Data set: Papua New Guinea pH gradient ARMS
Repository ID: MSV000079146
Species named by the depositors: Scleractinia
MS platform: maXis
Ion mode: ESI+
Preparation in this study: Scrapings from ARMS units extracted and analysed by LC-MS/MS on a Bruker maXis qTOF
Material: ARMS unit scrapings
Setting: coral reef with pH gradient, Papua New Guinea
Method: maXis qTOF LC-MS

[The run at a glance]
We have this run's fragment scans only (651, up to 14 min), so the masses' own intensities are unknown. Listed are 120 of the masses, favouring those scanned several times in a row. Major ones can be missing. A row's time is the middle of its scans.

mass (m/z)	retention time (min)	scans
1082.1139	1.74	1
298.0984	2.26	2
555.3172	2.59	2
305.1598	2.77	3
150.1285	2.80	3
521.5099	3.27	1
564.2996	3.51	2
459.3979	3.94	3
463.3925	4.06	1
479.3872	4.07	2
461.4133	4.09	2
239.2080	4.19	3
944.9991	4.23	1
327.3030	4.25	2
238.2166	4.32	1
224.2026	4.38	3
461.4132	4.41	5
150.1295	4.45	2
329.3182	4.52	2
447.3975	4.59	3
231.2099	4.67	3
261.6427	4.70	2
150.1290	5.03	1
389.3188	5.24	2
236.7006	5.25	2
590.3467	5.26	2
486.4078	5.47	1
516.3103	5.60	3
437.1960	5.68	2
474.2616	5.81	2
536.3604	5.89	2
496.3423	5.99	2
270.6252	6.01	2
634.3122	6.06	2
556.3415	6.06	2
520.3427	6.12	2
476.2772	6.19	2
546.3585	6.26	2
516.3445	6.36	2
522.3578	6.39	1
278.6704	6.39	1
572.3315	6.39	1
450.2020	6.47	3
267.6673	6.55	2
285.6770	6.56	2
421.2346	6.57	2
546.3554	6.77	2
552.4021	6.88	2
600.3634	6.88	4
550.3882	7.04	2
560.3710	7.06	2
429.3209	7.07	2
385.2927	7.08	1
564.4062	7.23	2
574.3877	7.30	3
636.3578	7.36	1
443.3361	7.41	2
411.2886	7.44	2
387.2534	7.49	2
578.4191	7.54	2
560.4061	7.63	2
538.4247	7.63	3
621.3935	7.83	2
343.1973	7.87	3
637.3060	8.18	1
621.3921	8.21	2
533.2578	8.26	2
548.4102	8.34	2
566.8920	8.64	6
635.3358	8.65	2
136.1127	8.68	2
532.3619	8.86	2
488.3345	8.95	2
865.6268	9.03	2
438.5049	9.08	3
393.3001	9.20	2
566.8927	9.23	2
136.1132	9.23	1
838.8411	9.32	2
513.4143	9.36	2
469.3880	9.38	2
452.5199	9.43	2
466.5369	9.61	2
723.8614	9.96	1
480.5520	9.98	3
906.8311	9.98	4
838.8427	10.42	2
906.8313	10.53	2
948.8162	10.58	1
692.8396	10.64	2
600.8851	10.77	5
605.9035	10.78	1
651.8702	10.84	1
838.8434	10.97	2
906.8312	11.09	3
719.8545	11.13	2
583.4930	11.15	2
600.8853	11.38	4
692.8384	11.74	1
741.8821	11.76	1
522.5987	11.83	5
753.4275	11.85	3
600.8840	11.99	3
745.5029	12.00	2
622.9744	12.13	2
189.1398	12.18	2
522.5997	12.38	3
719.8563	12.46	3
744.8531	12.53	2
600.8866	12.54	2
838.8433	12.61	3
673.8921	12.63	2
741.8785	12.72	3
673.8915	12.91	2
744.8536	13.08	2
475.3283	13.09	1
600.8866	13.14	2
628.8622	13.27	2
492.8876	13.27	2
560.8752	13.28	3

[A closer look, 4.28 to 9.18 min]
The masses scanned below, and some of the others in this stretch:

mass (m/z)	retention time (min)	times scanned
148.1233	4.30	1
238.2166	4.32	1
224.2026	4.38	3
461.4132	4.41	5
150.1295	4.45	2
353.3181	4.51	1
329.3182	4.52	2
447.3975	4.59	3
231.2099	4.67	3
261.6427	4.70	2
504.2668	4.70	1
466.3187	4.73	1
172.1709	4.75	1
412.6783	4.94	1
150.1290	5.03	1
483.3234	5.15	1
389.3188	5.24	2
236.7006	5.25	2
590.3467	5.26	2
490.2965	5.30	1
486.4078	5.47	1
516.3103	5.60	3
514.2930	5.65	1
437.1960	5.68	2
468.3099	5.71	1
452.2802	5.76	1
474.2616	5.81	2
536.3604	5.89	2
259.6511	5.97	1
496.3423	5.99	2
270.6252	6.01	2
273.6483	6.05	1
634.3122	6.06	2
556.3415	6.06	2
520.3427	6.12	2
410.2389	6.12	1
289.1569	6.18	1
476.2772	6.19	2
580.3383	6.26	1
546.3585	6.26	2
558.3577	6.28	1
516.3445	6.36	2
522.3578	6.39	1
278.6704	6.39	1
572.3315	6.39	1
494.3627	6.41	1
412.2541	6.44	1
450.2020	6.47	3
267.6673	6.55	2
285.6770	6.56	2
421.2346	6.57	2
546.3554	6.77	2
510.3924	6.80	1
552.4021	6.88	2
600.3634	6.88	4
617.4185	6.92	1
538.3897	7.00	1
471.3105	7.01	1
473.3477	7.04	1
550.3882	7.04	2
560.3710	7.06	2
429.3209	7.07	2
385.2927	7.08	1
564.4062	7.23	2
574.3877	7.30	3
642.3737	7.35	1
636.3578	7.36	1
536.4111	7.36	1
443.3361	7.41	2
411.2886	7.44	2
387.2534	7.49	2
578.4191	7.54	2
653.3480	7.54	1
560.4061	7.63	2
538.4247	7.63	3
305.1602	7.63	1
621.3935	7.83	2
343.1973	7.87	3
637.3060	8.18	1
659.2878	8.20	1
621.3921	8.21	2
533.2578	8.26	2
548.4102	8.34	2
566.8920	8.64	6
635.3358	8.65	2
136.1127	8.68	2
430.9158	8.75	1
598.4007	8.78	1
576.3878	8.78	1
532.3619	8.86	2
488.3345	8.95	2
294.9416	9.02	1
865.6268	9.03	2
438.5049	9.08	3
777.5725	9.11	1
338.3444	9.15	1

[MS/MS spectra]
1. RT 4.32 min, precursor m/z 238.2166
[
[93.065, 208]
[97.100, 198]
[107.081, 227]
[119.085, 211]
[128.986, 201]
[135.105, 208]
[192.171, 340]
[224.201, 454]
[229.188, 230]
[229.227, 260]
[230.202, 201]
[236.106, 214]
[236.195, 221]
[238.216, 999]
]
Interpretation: Best ion formula, uncertain: C15H28NO+. Some main peaks are unassigned, so the spectrum may be mixed.

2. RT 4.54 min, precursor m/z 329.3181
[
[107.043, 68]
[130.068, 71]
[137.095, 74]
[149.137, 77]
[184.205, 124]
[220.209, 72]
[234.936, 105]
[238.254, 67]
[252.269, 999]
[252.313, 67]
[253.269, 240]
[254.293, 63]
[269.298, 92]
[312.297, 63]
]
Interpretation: Best ion formula, uncertain: C19H41N2O2+. A better scan would help confirm this. Estimated probability 0.71.
Peak formulas, by exact mass: m/z 252.269 C17H34N+; m/z 238.254 C16H32N+; m/z 184.205 C12H26N+; m/z 137.095 C9H13O+

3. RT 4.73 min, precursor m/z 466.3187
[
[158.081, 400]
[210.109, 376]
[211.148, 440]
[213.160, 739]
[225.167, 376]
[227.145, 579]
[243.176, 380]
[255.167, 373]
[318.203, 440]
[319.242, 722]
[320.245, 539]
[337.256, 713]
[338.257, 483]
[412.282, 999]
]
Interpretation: glycocholic acid, CC(CCC(=O)NCC(=O)O)C1CCC2C3C(O)CC4CC(O)CCC4(C)C3CC(O)C12C or a close isomer (C26H43NO6, [M+H]+). Estimated probability 0.98. Likely class: Steroids and steroid derivatives.
Ranked candidates for C26H43NO6 [M+H]+: glycocholic acid, CC(CCC(=O)NCC(=O)O)C1CCC2C3C(O)CC4CC(O)CCC4(C)C3CC(O)C12C 46%; CC(CCC(=O)NCC(=O)O)C1CCC2C3(O)CCC4CC(O)CCC4(C)C3CC(O)C12C 12%; none of these 42%
Peak formulas, by exact mass: m/z 412.282 C26H38NO3+; m/z 338.257 C16H36NO6+; m/z 337.256 C17H37O6+; m/z 320.245 C16H34NO5+; m/z 319.242 C24H31+; m/z 318.203 C19H28NO3+; m/z 243.176 C17H23O+; m/z 227.145 C16H19O+; m/z 211.148 C16H19+; m/z 158.081 C7H12NO3+

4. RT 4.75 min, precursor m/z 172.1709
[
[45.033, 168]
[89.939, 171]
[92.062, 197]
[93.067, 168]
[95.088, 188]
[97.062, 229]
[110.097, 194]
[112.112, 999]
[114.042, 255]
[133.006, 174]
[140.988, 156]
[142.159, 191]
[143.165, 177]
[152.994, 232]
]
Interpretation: Best ion formula, uncertain: C10H22NO+. Some main peaks are unassigned, so the spectrum may be mixed.

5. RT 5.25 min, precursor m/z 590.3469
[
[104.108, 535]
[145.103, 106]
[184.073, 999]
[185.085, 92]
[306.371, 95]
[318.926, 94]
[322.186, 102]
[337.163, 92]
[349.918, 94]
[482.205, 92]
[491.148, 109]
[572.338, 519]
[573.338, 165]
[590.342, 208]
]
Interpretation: Best ion formula, uncertain: C29H53NO9P+. Estimated probability 0.58.
Peak formulas, by exact mass: m/z 590.342 C29H53NO9P+ precursor; m/z 572.338 C29H51NO8P+; m/z 337.163 C18H25O6+; m/z 184.073 C5H15NO4P+; m/z 104.108 C5H14NO+

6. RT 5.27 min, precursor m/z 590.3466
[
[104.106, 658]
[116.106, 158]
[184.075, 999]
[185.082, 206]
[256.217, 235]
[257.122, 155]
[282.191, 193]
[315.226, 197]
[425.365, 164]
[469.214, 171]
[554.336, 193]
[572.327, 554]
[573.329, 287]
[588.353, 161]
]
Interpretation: Best ion formula, uncertain: C29H53NO9P+. A better scan would help confirm this. Estimated probability 0.80.
Peak formulas, by exact mass: m/z 572.327 C29H51NO8P+; m/z 425.365 C26H49O4+; m/z 282.191 C12H28NO6+; m/z 185.082 C9H13O4+; m/z 116.106 C6H14NO+; m/z 104.106 C5H14NO+

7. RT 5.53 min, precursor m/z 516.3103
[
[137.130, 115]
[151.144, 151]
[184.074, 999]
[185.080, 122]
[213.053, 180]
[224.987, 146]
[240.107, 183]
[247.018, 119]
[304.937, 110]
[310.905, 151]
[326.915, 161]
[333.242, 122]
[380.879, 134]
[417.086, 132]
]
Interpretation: Best ion formula, uncertain: C26H47NO7P+. A better scan would help confirm this.

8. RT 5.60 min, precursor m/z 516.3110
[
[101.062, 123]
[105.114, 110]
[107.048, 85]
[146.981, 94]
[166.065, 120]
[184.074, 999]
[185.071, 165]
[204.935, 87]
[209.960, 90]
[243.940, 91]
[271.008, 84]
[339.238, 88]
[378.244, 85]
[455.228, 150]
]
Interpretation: A weak lead: LPC 18:4, C26H46NO7P, [M+H]+. Estimated probability 0.58.
Peak formulas, by exact mass: m/z 166.065 C12H8N+; m/z 107.048 C7H7O+

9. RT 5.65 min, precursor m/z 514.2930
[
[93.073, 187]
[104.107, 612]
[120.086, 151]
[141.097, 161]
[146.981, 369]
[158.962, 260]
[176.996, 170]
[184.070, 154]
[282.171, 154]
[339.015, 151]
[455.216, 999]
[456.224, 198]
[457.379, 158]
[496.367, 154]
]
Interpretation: A weak lead: LPC 16:2, C24H46NO7P, [M+Na]+. A better scan would help confirm this. Estimated probability 0.68.
Peak formulas, by exact mass: m/z 455.216 C21H37NaO7P+; m/z 146.981 C2H5NaO4P+; m/z 104.107 C5H14NO+

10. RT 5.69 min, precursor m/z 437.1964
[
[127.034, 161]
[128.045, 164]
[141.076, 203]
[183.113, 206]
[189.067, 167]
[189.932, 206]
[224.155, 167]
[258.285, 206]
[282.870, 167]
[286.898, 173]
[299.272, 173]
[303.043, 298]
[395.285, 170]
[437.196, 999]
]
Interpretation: Best ion formula, uncertain: C24H30NaO6+. Another ion of the same compound would help confirm this. Some main peaks are unassigned, so the spectrum may be mixed.

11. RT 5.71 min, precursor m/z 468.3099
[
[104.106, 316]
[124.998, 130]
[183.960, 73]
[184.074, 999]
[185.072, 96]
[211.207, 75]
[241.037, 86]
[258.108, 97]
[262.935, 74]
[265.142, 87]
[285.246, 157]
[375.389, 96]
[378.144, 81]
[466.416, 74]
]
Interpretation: Ion formula C22H47NO7P+; adduct and structure open. Estimated probability 0.99. Likely class: Glycerophospholipids.
Peak formulas, by exact mass: m/z 258.108 C8H21NO6P+; m/z 211.207 C14H27O+; m/z 124.998 C2H6O4P+; m/z 104.106 C5H14NO+

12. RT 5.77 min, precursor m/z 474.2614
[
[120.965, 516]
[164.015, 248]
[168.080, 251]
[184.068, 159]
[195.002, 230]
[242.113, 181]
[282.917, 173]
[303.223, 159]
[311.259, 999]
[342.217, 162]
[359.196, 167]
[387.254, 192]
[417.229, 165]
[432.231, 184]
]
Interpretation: A weak lead: LPE 16:1, C21H42NO7P, [M+Na]+. Another ion of the same compound would help confirm this. Estimated probability 0.65.
Peak formulas, by exact mass: m/z 311.259 C19H35O3+; m/z 195.002 C3H9NaO6P+; m/z 168.080 C12H10N+

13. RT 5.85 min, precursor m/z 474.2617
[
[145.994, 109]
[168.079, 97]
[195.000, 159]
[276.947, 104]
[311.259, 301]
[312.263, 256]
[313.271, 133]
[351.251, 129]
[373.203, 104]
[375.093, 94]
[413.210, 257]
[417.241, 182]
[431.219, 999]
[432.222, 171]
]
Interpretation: Likely the lipid LPE 16:1 (C21H42NO7P, [M+Na]+). Estimated probability 0.75.
Peak formulas, by exact mass: m/z 431.219 C19H37NaO7P+; m/z 413.210 C19H35NaO6P+; m/z 351.251 C19H36NaO4+; m/z 313.271 C19H37O3+; m/z 311.259 C19H35O3+

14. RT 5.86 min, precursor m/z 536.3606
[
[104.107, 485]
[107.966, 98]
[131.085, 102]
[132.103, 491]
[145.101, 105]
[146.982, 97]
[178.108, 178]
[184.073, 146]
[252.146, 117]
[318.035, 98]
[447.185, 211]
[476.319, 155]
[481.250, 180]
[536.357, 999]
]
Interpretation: Best ion formula, uncertain: C30H50NO7+. A better scan would help confirm this.

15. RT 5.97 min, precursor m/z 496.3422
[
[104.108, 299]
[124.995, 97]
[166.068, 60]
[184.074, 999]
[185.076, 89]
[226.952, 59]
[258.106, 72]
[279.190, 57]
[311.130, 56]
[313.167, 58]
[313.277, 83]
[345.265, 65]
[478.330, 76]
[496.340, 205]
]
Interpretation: Ion formula C24H51NO7P+; adduct and structure open. Estimated probability 0.99. Likely class: Glycerophospholipids.
Peak formulas, by exact mass: m/z 496.340 C24H51NO7P+ precursor; m/z 478.330 C24H49NO6P+; m/z 104.108 C5H14NO+

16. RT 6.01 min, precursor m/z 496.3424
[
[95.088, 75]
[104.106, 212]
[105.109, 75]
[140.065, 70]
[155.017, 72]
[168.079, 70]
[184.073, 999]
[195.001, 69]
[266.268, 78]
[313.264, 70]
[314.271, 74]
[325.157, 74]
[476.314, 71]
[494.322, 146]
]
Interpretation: Best ion formula, uncertain: C24H51NO7P+. Estimated probability 0.83.
Peak formulas, by exact mass: m/z 314.271 C18H36NO3+; m/z 104.106 C5H14NO+

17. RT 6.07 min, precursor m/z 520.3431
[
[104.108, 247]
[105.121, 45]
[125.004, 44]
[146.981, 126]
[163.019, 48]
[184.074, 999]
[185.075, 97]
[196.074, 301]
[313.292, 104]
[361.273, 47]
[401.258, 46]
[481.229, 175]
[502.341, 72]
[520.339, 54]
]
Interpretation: A weak lead: LPC 18:2, C26H50NO7P, [M+H]+. Estimated probability 0.58.
Peak formulas, by exact mass: m/z 520.339 C26H51NO7P+ precursor; m/z 361.273 C23H37O3+; m/z 313.292 C23H37+; m/z 104.108 C5H14NO+

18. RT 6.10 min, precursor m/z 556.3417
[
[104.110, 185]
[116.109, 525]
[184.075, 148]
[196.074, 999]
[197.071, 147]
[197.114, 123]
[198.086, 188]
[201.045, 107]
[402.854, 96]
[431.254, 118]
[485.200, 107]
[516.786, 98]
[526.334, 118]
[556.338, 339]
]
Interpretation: Best ion formula, uncertain: C29H51NO7P+. Estimated probability 0.59.
Peak formulas, by exact mass: m/z 556.338 C29H51NO7P+ precursor; m/z 526.334 C28H49NO6P+; m/z 431.254 C22H40O6P+; m/z 198.086 C6H17NO4P+

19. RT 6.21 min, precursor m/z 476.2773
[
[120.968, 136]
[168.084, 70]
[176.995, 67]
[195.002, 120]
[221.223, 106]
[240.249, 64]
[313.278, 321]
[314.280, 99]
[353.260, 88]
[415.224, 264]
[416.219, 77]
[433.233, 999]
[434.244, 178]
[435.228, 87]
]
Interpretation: A weak lead: LPE 16:0, C21H44NO7P, [M+Na]+. Estimated probability 0.57.
Peak formulas, by exact mass: m/z 433.233 C19H39NaO7P+; m/z 416.219 C18H36NNaO6P+; m/z 415.224 C19H37NaO6P+; m/z 195.002 C3H9NaO6P+; m/z 120.968 C2H2O4P+

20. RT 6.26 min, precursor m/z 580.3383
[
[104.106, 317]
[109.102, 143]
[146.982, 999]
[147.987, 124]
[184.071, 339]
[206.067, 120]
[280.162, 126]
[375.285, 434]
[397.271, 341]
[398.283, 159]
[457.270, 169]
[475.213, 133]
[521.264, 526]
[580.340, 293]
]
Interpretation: A weak lead: LPC 21:4, C29H52NO7P, [M+Na]+. Estimated probability 0.52.
Peak formulas, by exact mass: m/z 580.340 C29H52NNaO7P+ precursor; m/z 521.264 C26H43NaO7P+; m/z 109.102 C8H13+; m/z 104.106 C5H14NO+

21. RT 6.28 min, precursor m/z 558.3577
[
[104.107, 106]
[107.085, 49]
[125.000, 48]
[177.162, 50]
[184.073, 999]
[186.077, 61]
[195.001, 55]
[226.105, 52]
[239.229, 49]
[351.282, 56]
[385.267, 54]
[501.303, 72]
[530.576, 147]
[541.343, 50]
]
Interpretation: Appears at about the same time as scan 20, and together they fit one molecule, C29H52NO7P, as [M+Na]+ there and [M+H]+ here. Likely the lipid LPC 21:4 (C29H52NO7P, [M+H]+). A better scan would help confirm this. Estimated probability 0.76.
Peak formulas, by exact mass: m/z 385.267 C18H42O6P+; m/z 177.162 C13H21+; m/z 125.000 C2H6O4P+; m/z 107.085 C8H11+; m/z 104.107 C5H14NO+

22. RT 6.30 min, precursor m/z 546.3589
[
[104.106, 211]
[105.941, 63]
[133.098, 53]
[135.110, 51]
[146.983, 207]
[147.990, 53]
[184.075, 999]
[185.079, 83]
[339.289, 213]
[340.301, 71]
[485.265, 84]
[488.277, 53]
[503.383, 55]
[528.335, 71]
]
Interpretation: Likely the lipid LPC 20:3 (C28H52NO7P, [M+H]+). Estimated probability 0.76.
Peak formulas, by exact mass: m/z 488.277 C24H43NO7P+; m/z 339.289 C21H39O3+; m/z 146.983 C4H4O4P+; m/z 104.106 C5H14NO+

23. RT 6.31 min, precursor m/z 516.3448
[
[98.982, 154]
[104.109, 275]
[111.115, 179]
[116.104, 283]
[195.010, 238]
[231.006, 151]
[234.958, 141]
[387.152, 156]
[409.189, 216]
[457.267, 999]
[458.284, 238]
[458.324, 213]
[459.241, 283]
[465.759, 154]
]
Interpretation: Best ion formula, uncertain: C25H52NNaO6P+. A better scan would help confirm this. Some main peaks are unassigned, so the spectrum may be mixed.

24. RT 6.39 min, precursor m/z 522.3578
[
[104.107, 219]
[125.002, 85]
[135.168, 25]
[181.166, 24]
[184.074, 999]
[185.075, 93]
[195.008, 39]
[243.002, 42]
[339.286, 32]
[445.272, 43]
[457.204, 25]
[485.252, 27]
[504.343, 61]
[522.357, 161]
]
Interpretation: Ion formula C26H53NO7P+; adduct and structure open. Estimated probability 1.00. Likely class: Glycerophospholipids.
Peak formulas, by exact mass: m/z 522.357 C26H53NO7P+ precursor; m/z 504.343 C26H51NO6P+; m/z 445.272 C23H42O6P+; m/z 104.107 C5H14NO+

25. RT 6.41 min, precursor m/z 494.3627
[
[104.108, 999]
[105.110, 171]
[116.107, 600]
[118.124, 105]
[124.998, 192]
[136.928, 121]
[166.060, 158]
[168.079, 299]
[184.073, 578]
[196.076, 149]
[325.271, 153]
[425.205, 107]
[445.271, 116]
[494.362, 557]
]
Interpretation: Likely the lipid LPC O-17:1 (C25H52NO6P, [M+H]+). Estimated probability 0.75.
Peak formulas, by exact mass: m/z 494.362 C25H53NO6P+ precursor; m/z 325.271 C20H37O3+; m/z 184.073 C5H15NO4P+; m/z 124.998 C2H6O4P+; m/z 116.107 C6H14NO+; m/z 104.108 C5H14NO+

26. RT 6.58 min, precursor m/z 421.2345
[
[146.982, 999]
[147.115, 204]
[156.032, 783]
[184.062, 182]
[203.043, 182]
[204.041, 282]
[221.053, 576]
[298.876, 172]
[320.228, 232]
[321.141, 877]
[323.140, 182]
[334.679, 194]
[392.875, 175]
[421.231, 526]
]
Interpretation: [M+Na]+ of C18H39O7P; best candidate, uncertain: Tri(butoxyethyl)phosphate, CCCCOCCOP(=O)(OCCOCCCC)OCCOCCCC. Estimated probability 0.58. Likely class: Organic phosphoric acids and derivatives.
Ranked candidates for C18H39O7P [M+Na]+: Tri(butoxyethyl)phosphate, CCCCOCCOP(=O)(OCCOCCCC)OCCOCCCC 61%; none of these 39%
Peak formulas, by exact mass: m/z 421.231 C18H39NaO7P+ precursor; m/z 321.141 C12H27NaO6P+; m/z 203.043 C6H13NaO4P+; m/z 146.982 C2H5NaO4P+

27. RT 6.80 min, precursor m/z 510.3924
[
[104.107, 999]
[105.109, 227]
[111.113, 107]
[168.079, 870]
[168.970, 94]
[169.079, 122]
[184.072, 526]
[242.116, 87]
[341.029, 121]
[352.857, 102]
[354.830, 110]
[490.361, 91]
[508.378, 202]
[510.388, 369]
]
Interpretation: Ion formula C26H57NO6P+; adduct and structure open. Estimated probability 0.96. Likely class: Glycerophospholipids.
Peak formulas, by exact mass: m/z 510.388 C26H57NO6P+ precursor; m/z 184.072 C5H15NO4P+; m/z 104.107 C5H14NO+

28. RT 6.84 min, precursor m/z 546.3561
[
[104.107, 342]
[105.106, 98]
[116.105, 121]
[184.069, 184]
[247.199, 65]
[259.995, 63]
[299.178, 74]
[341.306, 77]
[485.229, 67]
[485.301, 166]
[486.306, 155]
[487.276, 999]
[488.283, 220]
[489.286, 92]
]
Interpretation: A weak lead: LPC 18:0, C26H54NO7P, [M+Na]+. Estimated probability 0.56.
Peak formulas, by exact mass: m/z 487.276 C23H45NaO7P+; m/z 485.301 C24H47NaO6P+; m/z 116.105 C6H14NO+; m/z 104.107 C5H14NO+

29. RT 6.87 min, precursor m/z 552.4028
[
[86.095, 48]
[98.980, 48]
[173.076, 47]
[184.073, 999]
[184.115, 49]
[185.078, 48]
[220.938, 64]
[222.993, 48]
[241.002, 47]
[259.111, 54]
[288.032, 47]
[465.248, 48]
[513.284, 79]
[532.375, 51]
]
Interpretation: Likely formula C28H58NO7P ([M+H]+, ion C28H59NO7P+). Estimated probability 0.82. Likely class: Glycerophospholipids.
Peak formulas, by exact mass: m/z 86.095 C5H12N+

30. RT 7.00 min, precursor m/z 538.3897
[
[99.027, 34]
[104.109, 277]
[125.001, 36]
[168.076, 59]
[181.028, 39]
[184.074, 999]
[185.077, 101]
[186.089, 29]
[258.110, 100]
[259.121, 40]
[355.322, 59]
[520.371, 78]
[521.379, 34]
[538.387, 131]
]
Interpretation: Likely the lipid LPC 19:0 (C27H56NO7P, [M+H]+). Estimated probability 0.80.
Peak formulas, by exact mass: m/z 538.387 C27H57NO7P+ precursor; m/z 520.371 C27H55NO6P+; m/z 168.076 C5H15NO3P+

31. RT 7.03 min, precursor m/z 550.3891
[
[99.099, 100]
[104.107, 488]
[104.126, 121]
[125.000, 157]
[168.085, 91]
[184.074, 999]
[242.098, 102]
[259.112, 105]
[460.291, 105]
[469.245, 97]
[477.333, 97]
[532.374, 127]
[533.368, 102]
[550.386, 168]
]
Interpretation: Likely the lipid LPC 20:1 (C28H56NO7P, [M+H]+). Estimated probability 0.75.
Peak formulas, by exact mass: m/z 550.386 C28H57NO7P+ precursor; m/z 532.374 C28H55NO6P+; m/z 477.333 C25H50O6P+; m/z 125.000 C2H6O4P+; m/z 104.107 C5H14NO+

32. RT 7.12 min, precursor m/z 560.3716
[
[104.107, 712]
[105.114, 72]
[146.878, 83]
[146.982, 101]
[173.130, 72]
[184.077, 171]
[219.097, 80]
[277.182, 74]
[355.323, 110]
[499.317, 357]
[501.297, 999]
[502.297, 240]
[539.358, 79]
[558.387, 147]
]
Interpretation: Elutes with scan 30, and the two masses fit one molecule, C27H56NO7P, as [M+H]+ there and [M+Na]+ here. A weak lead: LPC 19:0, C27H56NO7P, [M+Na]+. Estimated probability 0.58.
Peak formulas, by exact mass: m/z 501.297 C24H47NaO7P+; m/z 499.317 C25H49NaO6P+; m/z 184.077 C12H10NO+; m/z 104.107 C5H14NO+

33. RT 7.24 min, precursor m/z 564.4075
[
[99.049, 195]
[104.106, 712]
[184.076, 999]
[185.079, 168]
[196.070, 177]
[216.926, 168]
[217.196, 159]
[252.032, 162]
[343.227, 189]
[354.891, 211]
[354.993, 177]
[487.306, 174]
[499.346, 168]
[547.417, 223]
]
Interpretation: Ion formula C29H59NO7P+; adduct and structure open. A better scan would help confirm this.

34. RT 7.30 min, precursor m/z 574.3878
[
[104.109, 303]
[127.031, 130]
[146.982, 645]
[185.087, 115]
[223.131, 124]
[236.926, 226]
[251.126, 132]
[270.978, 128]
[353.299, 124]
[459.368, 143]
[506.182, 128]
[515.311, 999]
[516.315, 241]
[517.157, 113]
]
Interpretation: A weak lead: LPC 20:0, C28H58NO7P, [M+Na]+. Estimated probability 0.58.
Peak formulas, by exact mass: m/z 515.311 C25H49NaO7P+; m/z 146.982 C2H5NaO4P+

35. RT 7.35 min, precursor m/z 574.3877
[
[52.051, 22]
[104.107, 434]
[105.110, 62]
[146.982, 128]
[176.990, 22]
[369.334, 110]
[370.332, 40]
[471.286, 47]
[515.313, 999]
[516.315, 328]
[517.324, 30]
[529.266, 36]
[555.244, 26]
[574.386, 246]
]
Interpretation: Likely formula C28H58NO7P ([M+Na]+, ion C28H58NNaO7P+). Estimated probability 0.94.
Peak formulas, by exact mass: m/z 574.386 C28H58NNaO7P+ precursor; m/z 515.313 C25H49NaO7P+; m/z 471.286 C23H45NaO6P+; m/z 370.332 C22H44NO3+; m/z 369.334 C23H45O3+; m/z 104.107 C5H14NO+

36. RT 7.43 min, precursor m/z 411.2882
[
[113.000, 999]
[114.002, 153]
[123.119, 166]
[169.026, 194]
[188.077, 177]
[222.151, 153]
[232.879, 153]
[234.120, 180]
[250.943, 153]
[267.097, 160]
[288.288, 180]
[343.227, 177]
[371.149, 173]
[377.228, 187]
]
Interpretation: Best ion formula, uncertain: C20H44O6P+. Some main peaks are unassigned, so the spectrum may be mixed.

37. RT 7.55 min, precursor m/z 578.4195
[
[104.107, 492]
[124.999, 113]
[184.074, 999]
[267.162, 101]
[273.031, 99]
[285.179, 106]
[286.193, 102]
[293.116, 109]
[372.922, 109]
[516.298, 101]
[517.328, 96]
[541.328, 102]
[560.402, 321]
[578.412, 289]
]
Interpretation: Likely the lipid LPC 22:1 (C30H60NO7P, [M+H]+). Estimated probability 0.75.
Peak formulas, by exact mass: m/z 578.412 C30H61NO7P+ precursor; m/z 560.402 C30H59NO6P+; m/z 124.999 C2H6O4P+; m/z 104.107 C5H14NO+

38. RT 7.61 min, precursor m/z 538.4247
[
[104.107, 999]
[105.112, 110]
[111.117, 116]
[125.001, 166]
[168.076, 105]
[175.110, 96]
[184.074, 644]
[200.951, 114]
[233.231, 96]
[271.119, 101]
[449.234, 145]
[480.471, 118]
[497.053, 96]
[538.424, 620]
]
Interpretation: Best ion formula, uncertain: C28H61NO6P+. Estimated probability 0.71.
Ranked candidates for C28H60NO6P [M+H]+: CCCCCCCCCCCCCCCCCCOCC(COP(=O)([O-])OCC[N+](C)(C)C)OCC 21%; none of these 79%
Peak formulas, by exact mass: m/z 538.424 C28H61NO6P+ precursor; m/z 175.110 C12H15O+; m/z 168.076 C5H15NO3P+; m/z 125.001 C2H6O4P+; m/z 111.117 C8H15+; m/z 104.107 C5H14NO+

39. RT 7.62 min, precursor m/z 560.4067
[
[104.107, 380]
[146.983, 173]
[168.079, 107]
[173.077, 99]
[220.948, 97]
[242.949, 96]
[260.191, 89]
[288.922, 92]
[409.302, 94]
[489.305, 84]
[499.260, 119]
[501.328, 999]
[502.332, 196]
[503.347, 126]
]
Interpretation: A weak lead: LPC O-20:0, C28H60NO6P, [M+Na]+. Estimated probability 0.55.
Peak formulas, by exact mass: m/z 503.347 C25H53NaO6P+; m/z 501.328 C25H51NaO6P+; m/z 104.107 C5H14NO+

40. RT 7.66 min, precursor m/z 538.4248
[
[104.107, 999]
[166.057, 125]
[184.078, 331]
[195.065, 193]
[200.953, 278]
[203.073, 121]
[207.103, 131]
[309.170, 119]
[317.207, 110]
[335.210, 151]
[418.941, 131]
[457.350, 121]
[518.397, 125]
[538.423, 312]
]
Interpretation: Appears at about the same time as scan 39, and together they fit one molecule, C28H60NO6P, as [M+Na]+ there and [M+H]+ here. A weak lead: LPC O-20:0, C28H60NO6P, [M+H]+.

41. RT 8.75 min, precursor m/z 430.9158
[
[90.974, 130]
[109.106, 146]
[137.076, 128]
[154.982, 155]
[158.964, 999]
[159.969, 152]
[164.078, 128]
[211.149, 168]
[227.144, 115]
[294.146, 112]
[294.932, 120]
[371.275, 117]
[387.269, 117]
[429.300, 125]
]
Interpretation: Reads as salt cluster ion. A better scan would help confirm this. Estimated probability 0.76.

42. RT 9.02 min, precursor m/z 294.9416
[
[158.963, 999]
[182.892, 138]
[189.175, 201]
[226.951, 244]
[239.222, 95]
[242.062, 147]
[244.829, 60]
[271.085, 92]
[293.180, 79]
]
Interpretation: Reads as salt cluster ion. A better scan would help confirm this. Estimated probability 0.93.

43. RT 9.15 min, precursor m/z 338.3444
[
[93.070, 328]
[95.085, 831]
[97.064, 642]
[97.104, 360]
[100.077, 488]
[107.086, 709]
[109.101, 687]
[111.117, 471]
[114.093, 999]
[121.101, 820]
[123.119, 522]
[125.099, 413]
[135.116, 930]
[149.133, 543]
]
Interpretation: Likely the lipid FA 22:1 amide (C22H43NO, [M+H]+). Estimated probability 0.89.
Peak formulas, by exact mass: m/z 149.133 C11H17+; m/z 135.116 C10H15+; m/z 121.101 C9H13+; m/z 114.093 C6H12NO+; m/z 111.117 C8H15+; m/z 109.101 C8H13+; m/z 107.086 C8H11+; m/z 97.064 C6H9O+; m/z 95.085 C7H11+; m/z 93.070 C7H9+

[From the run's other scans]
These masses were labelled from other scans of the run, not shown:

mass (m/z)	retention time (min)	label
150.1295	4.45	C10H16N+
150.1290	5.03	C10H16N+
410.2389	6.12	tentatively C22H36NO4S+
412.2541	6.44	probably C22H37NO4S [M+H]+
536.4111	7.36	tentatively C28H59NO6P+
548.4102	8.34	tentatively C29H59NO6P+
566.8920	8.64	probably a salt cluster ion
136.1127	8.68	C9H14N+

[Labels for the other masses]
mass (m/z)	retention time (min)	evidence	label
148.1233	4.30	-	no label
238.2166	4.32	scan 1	tentatively C15H28NO+ (the spectrum may be mixed)
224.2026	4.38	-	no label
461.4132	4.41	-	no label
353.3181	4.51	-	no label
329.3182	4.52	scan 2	tentatively C19H41N2O2+
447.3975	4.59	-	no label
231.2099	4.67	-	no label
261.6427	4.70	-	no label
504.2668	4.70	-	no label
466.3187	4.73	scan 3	glycocholic acid or an isomer, C26H43NO6 [M+H]+
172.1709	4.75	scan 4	tentatively C10H22NO+ (the spectrum may be mixed)
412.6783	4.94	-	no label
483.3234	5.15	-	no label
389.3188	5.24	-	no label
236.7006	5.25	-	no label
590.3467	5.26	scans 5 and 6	tentatively C29H53NO9P+
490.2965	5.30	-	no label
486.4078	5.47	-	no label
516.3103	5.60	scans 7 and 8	tentatively LPC 18:4, C26H46NO7P [M+H]+
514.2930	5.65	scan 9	tentatively LPC 16:2, C24H46NO7P [M+Na]+
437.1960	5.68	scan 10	tentatively C24H30NaO6+ (the spectrum may be mixed)
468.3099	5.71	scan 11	C22H47NO7P+
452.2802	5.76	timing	probably [M+H]+ of the molecule that gives 474.2616 (likely LPE 16:1)
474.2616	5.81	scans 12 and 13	likely LPE 16:1, C21H42NO7P [M+Na]+
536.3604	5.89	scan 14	tentatively C30H50NO7+
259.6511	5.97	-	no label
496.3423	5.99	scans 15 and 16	C24H51NO7P+
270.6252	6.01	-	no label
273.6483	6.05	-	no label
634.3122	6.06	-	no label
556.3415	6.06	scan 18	tentatively C29H51NO7P+
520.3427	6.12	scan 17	tentatively LPC 18:2, C26H50NO7P [M+H]+
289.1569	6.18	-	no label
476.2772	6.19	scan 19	tentatively LPE 16:0, C21H44NO7P [M+Na]+
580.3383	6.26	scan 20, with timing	probably [M+Na]+ of the molecule that gives 558.3577 (likely LPC 21:4)
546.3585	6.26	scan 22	likely LPC 20:3, C28H52NO7P [M+H]+
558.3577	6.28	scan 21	likely LPC 21:4, C29H52NO7P [M+H]+
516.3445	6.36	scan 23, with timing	probably [M+Na]+ of the molecule that gives 494.3627 (likely LPC O-17:1)
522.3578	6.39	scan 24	C26H53NO7P+
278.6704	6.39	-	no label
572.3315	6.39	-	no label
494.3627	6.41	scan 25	likely LPC O-17:1, C25H52NO6P [M+H]+
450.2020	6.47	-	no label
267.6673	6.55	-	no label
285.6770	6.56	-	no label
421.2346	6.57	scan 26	tentatively Tri(butoxyethyl)phosphate, C18H39O7P [M+Na]+, usually a lab contaminant
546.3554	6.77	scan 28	tentatively LPC 18:0, C26H54NO7P [M+Na]+
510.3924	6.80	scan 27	C26H57NO6P+
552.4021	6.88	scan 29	probably C28H58NO7P [M+H]+
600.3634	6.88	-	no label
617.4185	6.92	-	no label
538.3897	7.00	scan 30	likely LPC 19:0, C27H56NO7P [M+H]+
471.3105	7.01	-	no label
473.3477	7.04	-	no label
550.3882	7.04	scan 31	likely LPC 20:1, C28H56NO7P [M+H]+
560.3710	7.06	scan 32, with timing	probably [M+Na]+ of the molecule that gives 538.3897 (likely LPC 19:0)
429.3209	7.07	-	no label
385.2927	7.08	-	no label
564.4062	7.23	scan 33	probably C29H59NO7P+
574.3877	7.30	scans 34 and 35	tentatively LPC 20:0, C28H58NO7P [M+Na]+
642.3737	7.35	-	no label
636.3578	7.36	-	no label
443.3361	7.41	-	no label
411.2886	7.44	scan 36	tentatively C20H44O6P+ (the spectrum may be mixed)
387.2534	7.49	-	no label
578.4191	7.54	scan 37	likely LPC 22:1, C30H60NO7P [M+H]+
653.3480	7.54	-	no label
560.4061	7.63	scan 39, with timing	probably [M+Na]+ of the molecule that gives 538.4247 (tentatively LPC O-20:0)
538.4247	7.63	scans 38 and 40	tentatively LPC O-20:0, C28H60NO6P [M+H]+
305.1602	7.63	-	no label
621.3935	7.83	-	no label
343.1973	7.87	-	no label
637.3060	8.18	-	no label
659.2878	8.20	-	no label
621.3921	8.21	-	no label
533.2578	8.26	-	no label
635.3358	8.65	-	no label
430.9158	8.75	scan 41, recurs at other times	probably a salt cluster ion (perhaps background, or a peak's tail)
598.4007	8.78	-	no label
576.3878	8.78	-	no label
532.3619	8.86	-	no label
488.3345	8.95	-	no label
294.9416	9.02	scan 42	probably a salt cluster ion
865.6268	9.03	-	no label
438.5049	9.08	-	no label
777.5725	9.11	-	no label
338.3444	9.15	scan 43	likely FA 22:1 amide, C22H43NO [M+H]+, usually a lab contaminant

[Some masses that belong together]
- At 5.81 min, 2 masses probably come from one molecule, likely LPE 16:1 (C21H42NO7P): 474.2616 [M+Na]+ and 452.2802 [M+H]+.
- At 6.28 min, 2 masses probably come from one molecule, likely LPC 21:4 (C29H52NO7P): 558.3577 [M+H]+ and 580.3383 [M+Na]+.
- At 6.41 min, 2 masses probably come from one molecule, likely LPC O-17:1 (C25H52NO6P): 494.3627 [M+H]+ and 516.3445 [M+Na]+.
- At 7.00 min, 2 masses probably come from one molecule, likely LPC 19:0 (C27H56NO7P): 538.3897 [M+H]+ and 560.3710 [M+Na]+.
- At 7.63 min, 2 masses probably come from one molecule, tentatively LPC O-20:0 (C28H60NO6P): 538.4247 [M+H]+ and 560.4061 [M+Na]+.